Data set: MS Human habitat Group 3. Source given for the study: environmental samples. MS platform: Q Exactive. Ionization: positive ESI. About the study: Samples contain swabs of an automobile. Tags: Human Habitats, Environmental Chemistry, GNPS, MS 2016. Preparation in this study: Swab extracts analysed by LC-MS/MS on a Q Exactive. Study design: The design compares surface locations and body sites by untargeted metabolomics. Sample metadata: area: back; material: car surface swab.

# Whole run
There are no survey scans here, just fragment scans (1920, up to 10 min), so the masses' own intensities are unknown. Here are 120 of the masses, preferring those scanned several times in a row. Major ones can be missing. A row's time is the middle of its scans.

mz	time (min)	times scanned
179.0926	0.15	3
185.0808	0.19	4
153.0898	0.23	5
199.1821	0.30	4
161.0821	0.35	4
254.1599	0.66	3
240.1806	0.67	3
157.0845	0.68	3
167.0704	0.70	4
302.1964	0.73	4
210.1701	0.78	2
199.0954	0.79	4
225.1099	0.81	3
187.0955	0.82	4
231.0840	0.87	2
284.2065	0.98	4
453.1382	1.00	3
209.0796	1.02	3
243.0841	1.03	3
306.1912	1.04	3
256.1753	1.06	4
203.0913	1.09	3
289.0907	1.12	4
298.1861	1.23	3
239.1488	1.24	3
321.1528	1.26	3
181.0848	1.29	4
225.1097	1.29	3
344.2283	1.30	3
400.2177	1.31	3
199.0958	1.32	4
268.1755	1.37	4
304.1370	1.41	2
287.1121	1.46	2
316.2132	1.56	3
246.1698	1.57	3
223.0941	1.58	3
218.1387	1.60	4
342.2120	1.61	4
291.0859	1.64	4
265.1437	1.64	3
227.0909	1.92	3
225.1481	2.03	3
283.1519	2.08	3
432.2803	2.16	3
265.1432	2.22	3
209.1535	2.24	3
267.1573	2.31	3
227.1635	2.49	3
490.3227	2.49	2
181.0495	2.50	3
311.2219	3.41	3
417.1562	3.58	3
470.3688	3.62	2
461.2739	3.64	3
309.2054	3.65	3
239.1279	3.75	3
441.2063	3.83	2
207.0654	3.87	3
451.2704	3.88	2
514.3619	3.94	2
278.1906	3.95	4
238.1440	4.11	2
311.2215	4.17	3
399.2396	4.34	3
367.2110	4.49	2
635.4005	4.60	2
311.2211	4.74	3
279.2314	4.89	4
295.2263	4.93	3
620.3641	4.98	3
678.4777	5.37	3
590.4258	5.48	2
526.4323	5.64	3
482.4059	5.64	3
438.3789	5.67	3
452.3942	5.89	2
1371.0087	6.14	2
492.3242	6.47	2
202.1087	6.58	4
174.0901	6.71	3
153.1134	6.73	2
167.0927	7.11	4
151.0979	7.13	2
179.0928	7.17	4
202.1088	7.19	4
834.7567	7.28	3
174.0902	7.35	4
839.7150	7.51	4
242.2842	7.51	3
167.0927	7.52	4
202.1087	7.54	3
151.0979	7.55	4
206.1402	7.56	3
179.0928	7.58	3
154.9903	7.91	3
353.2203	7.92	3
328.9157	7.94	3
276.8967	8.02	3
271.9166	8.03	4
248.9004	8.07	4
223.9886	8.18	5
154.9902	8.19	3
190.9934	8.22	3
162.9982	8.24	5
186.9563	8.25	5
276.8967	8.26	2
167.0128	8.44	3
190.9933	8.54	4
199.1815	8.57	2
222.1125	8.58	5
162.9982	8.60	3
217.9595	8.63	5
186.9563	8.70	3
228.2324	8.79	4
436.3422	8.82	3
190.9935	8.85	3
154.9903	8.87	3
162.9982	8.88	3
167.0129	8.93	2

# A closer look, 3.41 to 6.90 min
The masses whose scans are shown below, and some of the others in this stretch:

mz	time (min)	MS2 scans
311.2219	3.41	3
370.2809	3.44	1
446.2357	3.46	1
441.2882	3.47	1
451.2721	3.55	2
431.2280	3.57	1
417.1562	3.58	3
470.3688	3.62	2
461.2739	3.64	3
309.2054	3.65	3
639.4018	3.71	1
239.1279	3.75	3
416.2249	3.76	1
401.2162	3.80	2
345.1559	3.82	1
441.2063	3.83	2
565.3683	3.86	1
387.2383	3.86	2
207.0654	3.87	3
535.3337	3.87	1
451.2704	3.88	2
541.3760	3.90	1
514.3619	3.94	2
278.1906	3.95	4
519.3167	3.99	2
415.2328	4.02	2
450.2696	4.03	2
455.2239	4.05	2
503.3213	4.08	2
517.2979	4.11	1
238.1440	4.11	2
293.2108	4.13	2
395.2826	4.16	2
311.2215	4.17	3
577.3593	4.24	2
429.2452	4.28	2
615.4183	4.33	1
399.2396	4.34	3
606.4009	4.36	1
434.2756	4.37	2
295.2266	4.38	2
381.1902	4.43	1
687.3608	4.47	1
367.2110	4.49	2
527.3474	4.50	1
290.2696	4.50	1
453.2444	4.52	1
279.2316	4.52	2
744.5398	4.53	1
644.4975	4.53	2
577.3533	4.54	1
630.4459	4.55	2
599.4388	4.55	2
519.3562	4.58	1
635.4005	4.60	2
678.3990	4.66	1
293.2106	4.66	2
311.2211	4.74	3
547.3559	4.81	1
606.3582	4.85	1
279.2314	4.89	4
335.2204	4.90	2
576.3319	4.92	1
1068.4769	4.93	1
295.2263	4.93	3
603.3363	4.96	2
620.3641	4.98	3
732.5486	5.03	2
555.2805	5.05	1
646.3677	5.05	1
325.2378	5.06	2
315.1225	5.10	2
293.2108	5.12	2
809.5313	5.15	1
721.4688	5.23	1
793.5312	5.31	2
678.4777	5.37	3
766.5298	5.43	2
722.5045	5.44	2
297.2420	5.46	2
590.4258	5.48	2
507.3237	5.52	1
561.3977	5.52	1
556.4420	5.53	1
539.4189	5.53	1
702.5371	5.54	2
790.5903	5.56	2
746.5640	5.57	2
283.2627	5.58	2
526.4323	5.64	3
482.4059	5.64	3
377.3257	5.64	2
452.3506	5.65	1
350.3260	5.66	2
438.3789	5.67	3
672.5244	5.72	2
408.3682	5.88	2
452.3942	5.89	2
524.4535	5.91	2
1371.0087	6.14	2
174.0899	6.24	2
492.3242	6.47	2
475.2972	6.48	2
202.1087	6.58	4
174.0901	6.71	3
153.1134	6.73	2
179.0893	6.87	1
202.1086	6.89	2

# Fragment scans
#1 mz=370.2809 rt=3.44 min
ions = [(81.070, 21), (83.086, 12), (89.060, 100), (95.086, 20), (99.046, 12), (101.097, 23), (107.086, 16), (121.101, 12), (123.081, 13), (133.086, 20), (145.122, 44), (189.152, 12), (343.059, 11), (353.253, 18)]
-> Ion C17H40NO7+, likely [M+NH4]+ of C17H36O7; structure open.
Peaks:
81.070: C6H9+
83.086: C6H11+
89.060: C4H9O2+
95.086: C7H11+
101.097: C6H13O+
107.086: C8H11+
121.101: C9H13+
123.081: C8H11O+
145.122: C8H17O2+
189.152: C13H19N+•
353.253: C17H37O7+

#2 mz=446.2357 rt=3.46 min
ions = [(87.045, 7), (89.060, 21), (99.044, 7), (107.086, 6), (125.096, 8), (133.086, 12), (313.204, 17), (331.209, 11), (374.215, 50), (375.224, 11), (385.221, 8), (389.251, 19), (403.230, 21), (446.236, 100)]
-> Mass differences fit HNCO to 403.230. Low-mass fragments fit 125.096 C8H13O+, 107.086 C8H11+, 99.044 C5H7O2+, 89.060 C4H9O2+, 87.045 C4H7O2+. Possible markers: 89.060 (polyethylene glycol unit). Tentative formulas, best first: C19H37NNaO9+ 0.12. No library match.

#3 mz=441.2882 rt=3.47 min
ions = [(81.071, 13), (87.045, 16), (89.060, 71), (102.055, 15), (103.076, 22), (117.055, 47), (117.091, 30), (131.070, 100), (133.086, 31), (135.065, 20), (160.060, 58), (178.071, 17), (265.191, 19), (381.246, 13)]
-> Low-mass fragments fit 131.070 C6H11O3+, 117.091 C6H13O2+, 117.055 C5H9O3+, 103.076 C5H11O2+, 102.055 C4H8NO2+, 89.060 C4H9O2+, 87.045 C4H7O2+, 81.071 C6H9+. Possible markers: 89.060 (polyethylene glycol unit). No confident formula. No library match.

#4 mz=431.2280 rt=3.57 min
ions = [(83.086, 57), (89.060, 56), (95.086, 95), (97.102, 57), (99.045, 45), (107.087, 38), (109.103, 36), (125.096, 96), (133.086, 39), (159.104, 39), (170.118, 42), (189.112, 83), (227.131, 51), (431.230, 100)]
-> Ion formula C21H35O9+; adduct and structure open. This scan alone may not settle the call.
Peaks:
83.086: C6H11+
89.060: C4H9O2+
95.086: C7H11+
97.102: C7H13+
99.045: C5H7O2+
125.096: C8H13O+
189.112: C9H17O4+
431.230: C21H35O9+ precursor

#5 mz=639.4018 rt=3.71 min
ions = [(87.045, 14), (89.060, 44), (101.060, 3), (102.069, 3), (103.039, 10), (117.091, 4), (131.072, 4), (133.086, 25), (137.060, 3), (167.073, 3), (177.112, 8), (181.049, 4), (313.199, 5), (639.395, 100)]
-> Low-mass fragments fit 137.060 C8H9O2+, 117.091 C6H13O2+, 103.039 C4H7O3+, 101.060 C5H9O2+, 89.060 C4H9O2+, 87.045 C4H7O2+. Possible markers: 89.060 (polyethylene glycol unit). No confident formula. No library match.

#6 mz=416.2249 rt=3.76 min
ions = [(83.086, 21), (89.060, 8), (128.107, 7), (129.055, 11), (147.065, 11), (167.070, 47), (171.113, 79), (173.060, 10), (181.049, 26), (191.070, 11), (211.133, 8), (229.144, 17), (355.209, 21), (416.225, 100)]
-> Low-mass fragments fit 129.055 C6H9O3+, 128.107 C7H14NO+, 89.060 C4H9O2+, 83.086 C6H11+. No confident formula. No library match.

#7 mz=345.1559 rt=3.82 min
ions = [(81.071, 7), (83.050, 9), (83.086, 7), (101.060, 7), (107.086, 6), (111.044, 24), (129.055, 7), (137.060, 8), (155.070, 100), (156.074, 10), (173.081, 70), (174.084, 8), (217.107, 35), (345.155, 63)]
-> Tentative composition C16H25O8+.
Peaks:
81.071: C6H9+
83.050: C5H7O+
83.086: C6H11+
101.060: C5H9O2+
107.086: C8H11+
111.044: C6H7O2+
129.055: C6H9O3+
137.060: C8H9O2+
155.070: C8H11O3+
173.081: C8H13O4+
217.107: C10H17O5+
345.155: C16H25O8+ precursor

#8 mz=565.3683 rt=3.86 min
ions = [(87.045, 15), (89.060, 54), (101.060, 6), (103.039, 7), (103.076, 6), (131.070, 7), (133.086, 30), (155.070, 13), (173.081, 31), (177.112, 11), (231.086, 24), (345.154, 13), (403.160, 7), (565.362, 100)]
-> Low-mass fragments fit 131.070 C6H11O3+, 103.076 C5H11O2+, 103.039 C4H7O3+, 101.060 C5H9O2+, 89.060 C4H9O2+, 87.045 C4H7O2+. Possible markers: 89.060 (polyethylene glycol unit). Tentative formulas, best first: C27H53N2O10+ 0.12. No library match.

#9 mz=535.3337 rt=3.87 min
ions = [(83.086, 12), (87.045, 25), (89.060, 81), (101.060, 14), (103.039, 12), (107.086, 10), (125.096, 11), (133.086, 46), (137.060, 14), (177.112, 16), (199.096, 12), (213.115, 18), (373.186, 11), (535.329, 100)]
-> Low-mass fragments fit 125.096 C8H13O+, 107.086 C8H11+, 103.039 C4H7O3+, 101.060 C5H9O2+, 89.060 C4H9O2+, 87.045 C4H7O2+, 83.086 C6H11+. Possible markers: 89.060 (polyethylene glycol unit). Tentative formulas, best first: C24H47N4O9+ 0.14. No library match.

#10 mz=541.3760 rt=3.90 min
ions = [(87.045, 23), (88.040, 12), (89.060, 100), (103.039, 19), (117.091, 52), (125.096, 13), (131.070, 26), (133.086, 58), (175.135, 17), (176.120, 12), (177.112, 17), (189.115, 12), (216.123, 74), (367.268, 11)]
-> Low-mass fragments fit 131.070 C6H11O3+, 125.096 C8H13O+, 117.091 C6H13O2+, 103.039 C4H7O3+, 89.060 C4H9O2+, 88.040 C3H6NO2+, 87.045 C4H7O2+. Possible markers: 89.060 (polyethylene glycol unit). No confident formula. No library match.

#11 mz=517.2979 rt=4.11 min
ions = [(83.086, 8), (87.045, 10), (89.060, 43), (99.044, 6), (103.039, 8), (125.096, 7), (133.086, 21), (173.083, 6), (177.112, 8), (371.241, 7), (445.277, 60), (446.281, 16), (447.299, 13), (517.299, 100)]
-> Tentative composition C22H41N6O8+. This spectrum alone may not be enough to confirm it.
Peaks:
83.086: C6H11+
87.045: C4H7O2+
89.060: C4H9O2+
99.044: C5H7O2+
103.039: C4H7O3+
125.096: C8H13O+
173.083: C9H9N4+
177.112: C8H17O4+
371.241: C16H31N6O4+
445.277: C19H37N6O6+
517.299: C22H41N6O8+ precursor

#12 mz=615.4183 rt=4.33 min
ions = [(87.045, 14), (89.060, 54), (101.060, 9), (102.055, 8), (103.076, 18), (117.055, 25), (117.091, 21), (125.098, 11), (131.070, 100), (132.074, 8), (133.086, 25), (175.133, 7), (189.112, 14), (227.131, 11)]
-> Low-mass fragments fit 131.070 C6H11O3+, 117.091 C6H13O2+, 117.055 C5H9O3+, 103.076 C5H11O2+, 102.055 C4H8NO2+, 101.060 C5H9O2+, 89.060 C4H9O2+, 87.045 C4H7O2+. Possible markers: 89.060 (polyethylene glycol unit). No confident formula. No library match.

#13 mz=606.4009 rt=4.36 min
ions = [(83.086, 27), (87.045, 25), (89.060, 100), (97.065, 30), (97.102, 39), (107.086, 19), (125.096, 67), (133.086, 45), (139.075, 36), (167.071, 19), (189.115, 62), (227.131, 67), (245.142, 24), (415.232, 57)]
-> Low-mass fragments fit 125.096 C8H13O+, 107.086 C8H11+, 97.102 C7H13+, 97.065 C6H9O+, 89.060 C4H9O2+, 87.045 C4H7O2+, 83.086 C6H11+. Possible markers: 89.060 (polyethylene glycol unit). Tentative formulas, best first: C34H56NO8+ 0.47. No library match.

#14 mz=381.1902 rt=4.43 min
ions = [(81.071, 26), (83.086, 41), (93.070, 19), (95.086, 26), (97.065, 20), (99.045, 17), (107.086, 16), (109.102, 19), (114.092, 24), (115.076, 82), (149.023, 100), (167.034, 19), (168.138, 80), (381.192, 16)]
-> Tentative composition C20H29O7+.
Peaks:
81.071: C6H9+
83.086: C6H11+
93.070: C7H9+
95.086: C7H11+
97.065: C6H9O+
99.045: C5H7O2+
107.086: C8H11+
109.102: C8H13+
115.076: C6H11O2+
149.023: C8H5O3+
167.034: C8H7O4+
381.192: C20H29O7+ precursor

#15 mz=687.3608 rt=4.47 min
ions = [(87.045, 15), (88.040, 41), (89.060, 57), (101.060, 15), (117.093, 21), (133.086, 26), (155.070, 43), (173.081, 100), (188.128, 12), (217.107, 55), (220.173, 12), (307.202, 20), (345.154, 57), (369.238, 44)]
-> Low-mass fragments fit 101.060 C5H9O2+, 89.060 C4H9O2+, 88.040 C3H6NO2+, 87.045 C4H7O2+. Possible markers: 89.060 (polyethylene glycol unit). No confident formula. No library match.

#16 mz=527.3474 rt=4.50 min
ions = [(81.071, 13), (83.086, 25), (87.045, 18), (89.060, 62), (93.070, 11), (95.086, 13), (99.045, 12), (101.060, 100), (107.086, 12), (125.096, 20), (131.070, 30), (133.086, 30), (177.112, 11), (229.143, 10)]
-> Low-mass fragments fit 131.070 C6H11O3+, 125.096 C8H13O+, 107.086 C8H11+, 101.060 C5H9O2+, 99.045 C5H7O2+, 95.086 C7H11+, 93.070 C7H9+, 89.060 C4H9O2+, 87.045 C4H7O2+, 83.086 C6H11+, 81.071 C6H9+. Possible markers: 89.060 (polyethylene glycol unit). No confident formula. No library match.

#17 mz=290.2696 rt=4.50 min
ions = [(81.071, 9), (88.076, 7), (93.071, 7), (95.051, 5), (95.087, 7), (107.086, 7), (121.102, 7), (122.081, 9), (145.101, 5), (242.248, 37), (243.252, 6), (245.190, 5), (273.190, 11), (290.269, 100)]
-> Tentative composition C16H36NO3+. This scan alone may not settle the call.

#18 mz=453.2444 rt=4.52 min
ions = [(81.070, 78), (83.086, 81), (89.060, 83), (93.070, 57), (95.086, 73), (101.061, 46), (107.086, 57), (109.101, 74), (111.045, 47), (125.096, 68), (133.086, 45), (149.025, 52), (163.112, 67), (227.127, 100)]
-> The ion at 227.127 would be the monomer if this is a proton-bound dimer. Low-mass fragments fit 163.112 C11H15O+, 125.096 C8H13O+, 111.045 C6H7O2+, 109.101 C8H13+, 107.086 C8H11+, 95.086 C7H11+, 93.070 C7H9+, 89.060 C4H9O2+, 83.086 C6H11+, 81.070 C6H9+. Possible markers: 89.060 (polyethylene glycol unit). No confident formula. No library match.

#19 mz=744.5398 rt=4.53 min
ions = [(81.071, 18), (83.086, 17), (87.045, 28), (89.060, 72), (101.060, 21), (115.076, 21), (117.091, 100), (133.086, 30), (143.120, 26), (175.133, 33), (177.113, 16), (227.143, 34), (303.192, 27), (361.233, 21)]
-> Low-mass fragments fit 117.091 C6H13O2+, 115.076 C6H11O2+, 101.060 C5H9O2+, 89.060 C4H9O2+, 87.045 C4H7O2+, 83.086 C6H11+. Possible markers: 89.060 (polyethylene glycol unit). No confident formula. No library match.

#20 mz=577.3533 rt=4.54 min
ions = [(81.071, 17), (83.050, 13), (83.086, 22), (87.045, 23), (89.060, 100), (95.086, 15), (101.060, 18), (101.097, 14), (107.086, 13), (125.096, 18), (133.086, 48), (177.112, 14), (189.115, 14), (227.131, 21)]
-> Tentative composition C25H49N6O9+. This spectrum alone may not be enough to confirm it.
Peaks:
81.071: C6H9+
83.050: C5H7O+
83.086: C6H11+
87.045: C4H7O2+
89.060: C4H9O2+
95.086: C7H11+
101.060: C5H9O2+
101.097: C6H13O+
107.086: C8H11+
125.096: C8H13O+
177.112: C8H17O4+
227.131: C15H17NO+•

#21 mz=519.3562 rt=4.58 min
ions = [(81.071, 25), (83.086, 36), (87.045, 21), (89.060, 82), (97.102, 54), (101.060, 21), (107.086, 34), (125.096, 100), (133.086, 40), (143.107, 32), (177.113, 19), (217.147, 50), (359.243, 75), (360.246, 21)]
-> Low-mass fragments fit 143.107 C8H15O2+, 125.096 C8H13O+, 107.086 C8H11+, 101.060 C5H9O2+, 97.102 C7H13+, 89.060 C4H9O2+, 87.045 C4H7O2+, 83.086 C6H11+, 81.071 C6H9+. Possible markers: 89.060 (polyethylene glycol unit). No confident formula. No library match.

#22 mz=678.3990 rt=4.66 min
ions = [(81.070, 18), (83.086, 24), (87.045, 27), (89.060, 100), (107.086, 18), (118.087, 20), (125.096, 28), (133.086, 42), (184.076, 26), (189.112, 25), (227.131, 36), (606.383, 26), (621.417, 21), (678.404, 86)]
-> Low-mass fragments fit 125.096 C8H13O+, 118.087 C5H12NO2+, 107.086 C8H11+, 89.060 C4H9O2+, 87.045 C4H7O2+, 83.086 C6H11+, 81.070 C6H9+. Possible markers: 89.060 (polyethylene glycol unit). No confident formula. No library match.

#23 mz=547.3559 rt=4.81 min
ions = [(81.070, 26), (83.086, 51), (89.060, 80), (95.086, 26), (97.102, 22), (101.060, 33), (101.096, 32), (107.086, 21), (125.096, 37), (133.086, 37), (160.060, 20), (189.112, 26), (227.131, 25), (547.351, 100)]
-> Low-mass fragments fit 125.096 C8H13O+, 107.086 C8H11+, 101.096 C6H13O+, 101.060 C5H9O2+, 97.102 C7H13+, 95.086 C7H11+, 89.060 C4H9O2+, 83.086 C6H11+, 81.070 C6H9+. Possible markers: 89.060 (polyethylene glycol unit). No confident formula. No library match.

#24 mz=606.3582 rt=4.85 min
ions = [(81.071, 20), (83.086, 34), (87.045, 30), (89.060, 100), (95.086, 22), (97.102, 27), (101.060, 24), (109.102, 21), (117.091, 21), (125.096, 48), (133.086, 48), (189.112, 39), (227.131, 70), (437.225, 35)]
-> Low-mass fragments fit 125.096 C8H13O+, 117.091 C6H13O2+, 109.102 C8H13+, 101.060 C5H9O2+, 97.102 C7H13+, 95.086 C7H11+, 89.060 C4H9O2+, 87.045 C4H7O2+, 83.086 C6H11+, 81.071 C6H9+. Possible markers: 89.060 (polyethylene glycol unit). No confident formula. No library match.

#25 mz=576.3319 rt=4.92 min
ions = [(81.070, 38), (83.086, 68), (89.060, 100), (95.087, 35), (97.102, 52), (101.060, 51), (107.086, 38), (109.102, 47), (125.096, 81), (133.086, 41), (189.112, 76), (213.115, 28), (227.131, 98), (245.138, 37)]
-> Low-mass fragments fit 125.096 C8H13O+, 109.102 C8H13+, 107.086 C8H11+, 101.060 C5H9O2+, 97.102 C7H13+, 89.060 C4H9O2+, 83.086 C6H11+, 81.070 C6H9+. Possible markers: 89.060 (polyethylene glycol unit). No confident formula. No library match.

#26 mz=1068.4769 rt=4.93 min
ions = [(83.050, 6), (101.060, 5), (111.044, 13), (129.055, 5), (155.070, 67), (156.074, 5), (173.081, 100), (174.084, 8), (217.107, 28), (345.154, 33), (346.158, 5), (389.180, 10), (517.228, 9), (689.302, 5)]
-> Low-mass fragments fit 155.070 C8H11O3+, 129.055 C6H9O3+, 111.044 C6H7O2+, 83.050 C5H7O+. No confident formula. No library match.

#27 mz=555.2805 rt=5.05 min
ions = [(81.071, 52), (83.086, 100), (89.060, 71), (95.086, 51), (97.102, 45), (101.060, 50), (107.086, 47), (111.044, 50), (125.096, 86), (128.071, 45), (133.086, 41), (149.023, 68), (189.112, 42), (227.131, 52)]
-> Tentative composition C29H39N4O7+. This spectrum alone may not be enough to confirm it.
Peaks:
81.071: C6H9+
83.086: C6H11+
95.086: C7H11+
97.102: C7H13+
101.060: C5H9O2+
107.086: C8H11+
111.044: C6H7O2+
125.096: C8H13O+
128.071: C6H10NO2+
149.023: C8H5O3+
189.112: C9H17O4+
227.131: C15H17NO+•

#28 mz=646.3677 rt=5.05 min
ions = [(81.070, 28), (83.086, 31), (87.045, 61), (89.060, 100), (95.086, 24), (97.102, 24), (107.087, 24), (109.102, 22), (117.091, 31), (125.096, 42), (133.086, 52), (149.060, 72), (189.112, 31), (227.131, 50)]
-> Low-mass fragments fit 125.096 C8H13O+, 117.091 C6H13O2+, 109.102 C8H13+, 97.102 C7H13+, 95.086 C7H11+, 89.060 C4H9O2+, 87.045 C4H7O2+, 83.086 C6H11+, 81.070 C6H9+. Possible markers: 89.060 (polyethylene glycol unit). No confident formula. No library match.

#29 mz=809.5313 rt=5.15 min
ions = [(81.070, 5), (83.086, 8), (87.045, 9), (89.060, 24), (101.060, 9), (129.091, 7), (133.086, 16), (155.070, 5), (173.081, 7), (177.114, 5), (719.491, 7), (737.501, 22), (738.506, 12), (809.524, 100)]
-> Low-mass fragments fit 129.091 C7H13O2+, 101.060 C5H9O2+, 89.060 C4H9O2+, 87.045 C4H7O2+, 83.086 C6H11+, 81.070 C6H9+. Possible markers: 89.060 (polyethylene glycol unit). No confident formula. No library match.

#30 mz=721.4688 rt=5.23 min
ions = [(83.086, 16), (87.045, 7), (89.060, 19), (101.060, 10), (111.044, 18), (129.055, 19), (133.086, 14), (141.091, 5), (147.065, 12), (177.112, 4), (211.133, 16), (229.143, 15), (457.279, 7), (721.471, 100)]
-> Low-mass fragments fit 141.091 C8H13O2+, 129.055 C6H9O3+, 111.044 C6H7O2+, 101.060 C5H9O2+, 89.060 C4H9O2+, 87.045 C4H7O2+, 83.086 C6H11+. Possible markers: 89.060 (polyethylene glycol unit). No confident formula. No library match.

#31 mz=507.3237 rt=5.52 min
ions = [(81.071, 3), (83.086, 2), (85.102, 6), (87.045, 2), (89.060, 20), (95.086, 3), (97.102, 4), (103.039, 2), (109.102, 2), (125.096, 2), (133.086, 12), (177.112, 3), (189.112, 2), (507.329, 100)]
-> Low-mass fragments fit 125.096 C8H13O+, 109.102 C8H13+, 103.039 C4H7O3+, 97.102 C7H13+, 95.086 C7H11+, 89.060 C4H9O2+, 87.045 C4H7O2+, 85.102 C6H13+, 83.086 C6H11+, 81.071 C6H9+. Possible markers: 89.060 (polyethylene glycol unit). No confident formula. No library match.

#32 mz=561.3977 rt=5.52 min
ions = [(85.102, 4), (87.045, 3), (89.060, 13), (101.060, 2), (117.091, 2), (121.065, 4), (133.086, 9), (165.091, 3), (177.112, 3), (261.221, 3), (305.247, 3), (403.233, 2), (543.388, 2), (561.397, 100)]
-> Tentatively Octaethylene glycol monododecyl ether, CCCCCCCCCCCCOCCOCCOCCOCCOCCOCCOCCOCCO or a related isomer (C28H58O9, [M+Na]+). This ion alone may not settle the call.
Peaks:
85.102: C6H13+
87.045: C4H7O2+
89.060: C4H9O2+
101.060: C5H9O2+
117.091: C6H13O2+
121.065: C8H9O+
165.091: C10H13O2+
177.112: C8H17O4+
261.221: C18H29O+
305.247: C20H33O2+
403.233: C18H36NaO8+
543.388: C28H56NaO8+
561.397: C28H58NaO9+ precursor

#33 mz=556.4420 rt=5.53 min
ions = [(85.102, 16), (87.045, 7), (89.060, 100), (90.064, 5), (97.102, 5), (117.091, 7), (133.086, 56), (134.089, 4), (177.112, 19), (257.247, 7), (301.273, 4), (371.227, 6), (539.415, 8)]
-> Elutes with scan 32, and the two masses fit one molecule, C28H58O9, as [M+Na]+ there and [M+NH4]+ here. Tentatively Octaethylene glycol monododecyl ether, CCCCCCCCCCCCOCCOCCOCCOCCOCCOCCOCCOCCO or a related isomer (C28H58O9, [M+NH4]+).
Peaks:
85.102: C6H13+
87.045: C4H7O2+
89.060: C4H9O2+
97.102: C7H13+
117.091: C6H13O2+
177.112: C8H17O4+
257.247: C16H33O2+
301.273: C18H37O3+
371.227: C16H35O9+
539.415: C28H59O9+

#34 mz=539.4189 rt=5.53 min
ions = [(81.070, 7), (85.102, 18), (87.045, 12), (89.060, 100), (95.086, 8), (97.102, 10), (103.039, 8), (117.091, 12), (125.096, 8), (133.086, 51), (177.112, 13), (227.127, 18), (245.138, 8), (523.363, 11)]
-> Low-mass fragments fit 125.096 C8H13O+, 117.091 C6H13O2+, 103.039 C4H7O3+, 97.102 C7H13+, 95.086 C7H11+, 89.060 C4H9O2+, 87.045 C4H7O2+, 85.102 C6H13+, 81.070 C6H9+. Possible markers: 89.060 (polyethylene glycol unit). Tentative formulas, best first: C27H60N2O6P+ 0.18. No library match.

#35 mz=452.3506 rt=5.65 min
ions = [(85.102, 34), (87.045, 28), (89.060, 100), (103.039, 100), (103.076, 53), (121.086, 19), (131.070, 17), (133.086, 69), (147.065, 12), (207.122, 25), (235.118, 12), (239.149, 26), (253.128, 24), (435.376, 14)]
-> Low-mass fragments fit 131.070 C6H11O3+, 121.086 C5H13O3+, 103.076 C5H11O2+, 103.039 C4H7O3+, 89.060 C4H9O2+, 87.045 C4H7O2+, 85.102 C6H13+. Possible markers: 89.060 (polyethylene glycol unit). No confident formula. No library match.

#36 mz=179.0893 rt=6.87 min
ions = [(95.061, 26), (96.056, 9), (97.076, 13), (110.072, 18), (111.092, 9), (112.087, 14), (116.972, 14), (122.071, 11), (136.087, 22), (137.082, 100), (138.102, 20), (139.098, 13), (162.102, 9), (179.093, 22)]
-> Low-mass fragments fit 139.098 C6H11N4+, 112.087 C5H10N3+, 111.092 C6H11N2+, 110.072 C5H8N3+, 97.076 C5H9N2+, 96.056 C4H6N3+, 95.061 C5H7N2+. Possible markers: 110.072 (histidine immonium). No confident formula. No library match.

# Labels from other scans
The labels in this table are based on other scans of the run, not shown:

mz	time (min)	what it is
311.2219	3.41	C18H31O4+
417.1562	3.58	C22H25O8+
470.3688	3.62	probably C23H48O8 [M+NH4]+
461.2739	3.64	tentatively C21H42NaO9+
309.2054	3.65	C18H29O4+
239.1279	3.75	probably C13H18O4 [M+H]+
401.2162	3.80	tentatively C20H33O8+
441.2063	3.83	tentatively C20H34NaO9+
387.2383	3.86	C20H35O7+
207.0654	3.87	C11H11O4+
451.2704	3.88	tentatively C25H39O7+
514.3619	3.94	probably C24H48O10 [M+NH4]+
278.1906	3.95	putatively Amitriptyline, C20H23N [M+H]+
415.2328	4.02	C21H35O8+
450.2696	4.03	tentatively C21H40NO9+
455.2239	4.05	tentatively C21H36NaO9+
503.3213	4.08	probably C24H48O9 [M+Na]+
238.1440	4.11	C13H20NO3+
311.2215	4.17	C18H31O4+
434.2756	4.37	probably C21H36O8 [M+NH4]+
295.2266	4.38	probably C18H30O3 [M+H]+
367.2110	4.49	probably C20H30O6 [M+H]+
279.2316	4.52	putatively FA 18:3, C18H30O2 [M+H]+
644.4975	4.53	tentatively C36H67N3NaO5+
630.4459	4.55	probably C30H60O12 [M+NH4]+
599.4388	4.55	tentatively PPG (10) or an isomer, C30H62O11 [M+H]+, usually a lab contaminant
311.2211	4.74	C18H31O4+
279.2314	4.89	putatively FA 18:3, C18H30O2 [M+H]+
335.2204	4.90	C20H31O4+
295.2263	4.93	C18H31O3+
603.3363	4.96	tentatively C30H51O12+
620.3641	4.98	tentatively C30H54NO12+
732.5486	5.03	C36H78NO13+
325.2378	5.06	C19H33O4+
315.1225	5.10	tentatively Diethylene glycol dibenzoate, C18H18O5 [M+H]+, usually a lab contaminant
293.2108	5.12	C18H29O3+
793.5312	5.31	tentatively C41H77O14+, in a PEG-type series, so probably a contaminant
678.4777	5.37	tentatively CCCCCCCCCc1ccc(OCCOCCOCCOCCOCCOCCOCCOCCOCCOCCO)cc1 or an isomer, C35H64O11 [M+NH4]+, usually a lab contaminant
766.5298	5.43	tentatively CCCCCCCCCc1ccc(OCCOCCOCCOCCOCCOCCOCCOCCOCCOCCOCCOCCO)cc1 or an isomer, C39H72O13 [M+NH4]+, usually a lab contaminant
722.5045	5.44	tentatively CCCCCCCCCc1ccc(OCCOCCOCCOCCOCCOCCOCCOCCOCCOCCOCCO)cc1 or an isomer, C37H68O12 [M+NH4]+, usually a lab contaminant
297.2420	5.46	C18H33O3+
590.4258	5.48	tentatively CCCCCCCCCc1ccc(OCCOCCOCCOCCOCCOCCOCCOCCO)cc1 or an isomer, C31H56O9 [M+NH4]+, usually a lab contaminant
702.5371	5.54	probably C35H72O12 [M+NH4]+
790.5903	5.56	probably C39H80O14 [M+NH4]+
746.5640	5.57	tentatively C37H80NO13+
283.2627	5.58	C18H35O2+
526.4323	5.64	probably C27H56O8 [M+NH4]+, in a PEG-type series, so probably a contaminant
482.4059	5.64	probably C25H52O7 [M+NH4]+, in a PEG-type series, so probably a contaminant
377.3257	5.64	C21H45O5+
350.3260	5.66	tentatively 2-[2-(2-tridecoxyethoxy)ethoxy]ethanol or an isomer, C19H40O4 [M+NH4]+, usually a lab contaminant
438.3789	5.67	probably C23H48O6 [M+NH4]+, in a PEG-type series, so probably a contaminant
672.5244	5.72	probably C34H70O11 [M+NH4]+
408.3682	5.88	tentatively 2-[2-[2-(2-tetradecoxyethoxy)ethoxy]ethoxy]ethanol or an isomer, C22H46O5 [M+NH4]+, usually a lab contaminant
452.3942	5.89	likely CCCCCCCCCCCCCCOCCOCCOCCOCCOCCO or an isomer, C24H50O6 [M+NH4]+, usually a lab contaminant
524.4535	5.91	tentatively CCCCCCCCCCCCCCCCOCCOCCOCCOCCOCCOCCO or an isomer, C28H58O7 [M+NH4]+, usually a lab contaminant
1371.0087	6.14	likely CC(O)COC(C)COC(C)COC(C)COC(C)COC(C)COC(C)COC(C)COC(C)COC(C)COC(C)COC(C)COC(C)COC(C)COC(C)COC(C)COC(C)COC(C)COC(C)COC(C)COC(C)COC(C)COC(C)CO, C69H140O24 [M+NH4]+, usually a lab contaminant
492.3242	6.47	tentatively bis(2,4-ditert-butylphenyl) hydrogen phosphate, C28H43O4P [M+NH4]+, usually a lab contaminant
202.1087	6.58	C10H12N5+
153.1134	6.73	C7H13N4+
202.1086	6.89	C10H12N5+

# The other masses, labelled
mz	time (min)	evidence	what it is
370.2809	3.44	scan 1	probably C17H36O7 [M+NH4]+
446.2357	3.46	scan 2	no label
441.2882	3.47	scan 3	no label
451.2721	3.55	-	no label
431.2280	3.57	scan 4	probably C21H35O9+
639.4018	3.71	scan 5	no label
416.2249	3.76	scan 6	no label
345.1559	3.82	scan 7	tentatively C16H25O8+
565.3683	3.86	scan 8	no label
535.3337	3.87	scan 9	no label
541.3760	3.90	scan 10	no label
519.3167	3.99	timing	probably [M+Na]+ of the molecule that gives 514.3619 (C24H48O10)
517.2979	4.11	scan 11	tentatively C22H41N6O8+
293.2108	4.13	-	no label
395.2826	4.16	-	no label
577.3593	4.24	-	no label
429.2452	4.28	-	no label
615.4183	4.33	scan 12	no label
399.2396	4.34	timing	probably [M+H-H2O]+ of the molecule that gives 434.2756 (C21H36O8)
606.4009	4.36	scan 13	no label
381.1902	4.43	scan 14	tentatively C20H29O7+
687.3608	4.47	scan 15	no label
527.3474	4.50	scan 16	no label
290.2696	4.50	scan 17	tentatively C16H36NO3+
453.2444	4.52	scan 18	no label
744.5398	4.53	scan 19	no label
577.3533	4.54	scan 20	tentatively C25H49N6O9+
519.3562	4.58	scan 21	no label
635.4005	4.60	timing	probably [M+Na]+ of the molecule that gives 630.4459 (C30H60O12)
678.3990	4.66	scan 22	no label
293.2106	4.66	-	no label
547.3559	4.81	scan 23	no label
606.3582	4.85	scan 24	no label
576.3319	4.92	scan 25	no label
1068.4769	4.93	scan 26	no label
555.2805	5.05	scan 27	tentatively C29H39N4O7+
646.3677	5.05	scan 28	no label
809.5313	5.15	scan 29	no label
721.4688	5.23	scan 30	no label
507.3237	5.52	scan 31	no label
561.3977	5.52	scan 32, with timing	probably [M+Na]+ of the molecule that gives 556.4420 (tentatively Octaethylene glycol monododecyl ether or an isomer), usually a lab contaminant
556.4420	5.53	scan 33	tentatively Octaethylene glycol monododecyl ether or an isomer, C28H58O9 [M+NH4]+, usually a lab contaminant
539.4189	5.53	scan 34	no label
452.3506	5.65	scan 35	no label
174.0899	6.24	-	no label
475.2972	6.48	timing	probably [M+H]+ of the molecule that gives 492.3242 (C28H43O4P), usually a lab contaminant
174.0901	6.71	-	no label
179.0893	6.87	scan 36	no label

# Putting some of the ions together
- At 3.94 min, 2 masses probably come from one molecule, C24H48O10: 514.3619 [M+NH4]+ and 519.3167 [M+Na]+.
- At 4.37 min, 2 masses probably come from one molecule, C21H36O8: 434.2756 [M+NH4]+ and 399.2396 [M+H-H2O]+.
- At 4.55 min, 2 masses probably come from one molecule, C30H60O12: 630.4459 [M+NH4]+ and 635.4005 [M+Na]+.
- At 5.53 min, 2 masses probably come from one molecule, tentatively Octaethylene glycol monododecyl ether or an isomer (C28H58O9), usually a lab contaminant: 556.4420 [M+NH4]+ and 561.3977 [M+Na]+.
- At 6.47 min, 2 masses probably come from one molecule, tentatively bis(2,4-ditert-butylphenyl) hydrogen phosphate (C28H43O4P), usually a lab contaminant: 492.3242 [M+NH4]+ and 475.2972 [M+H]+.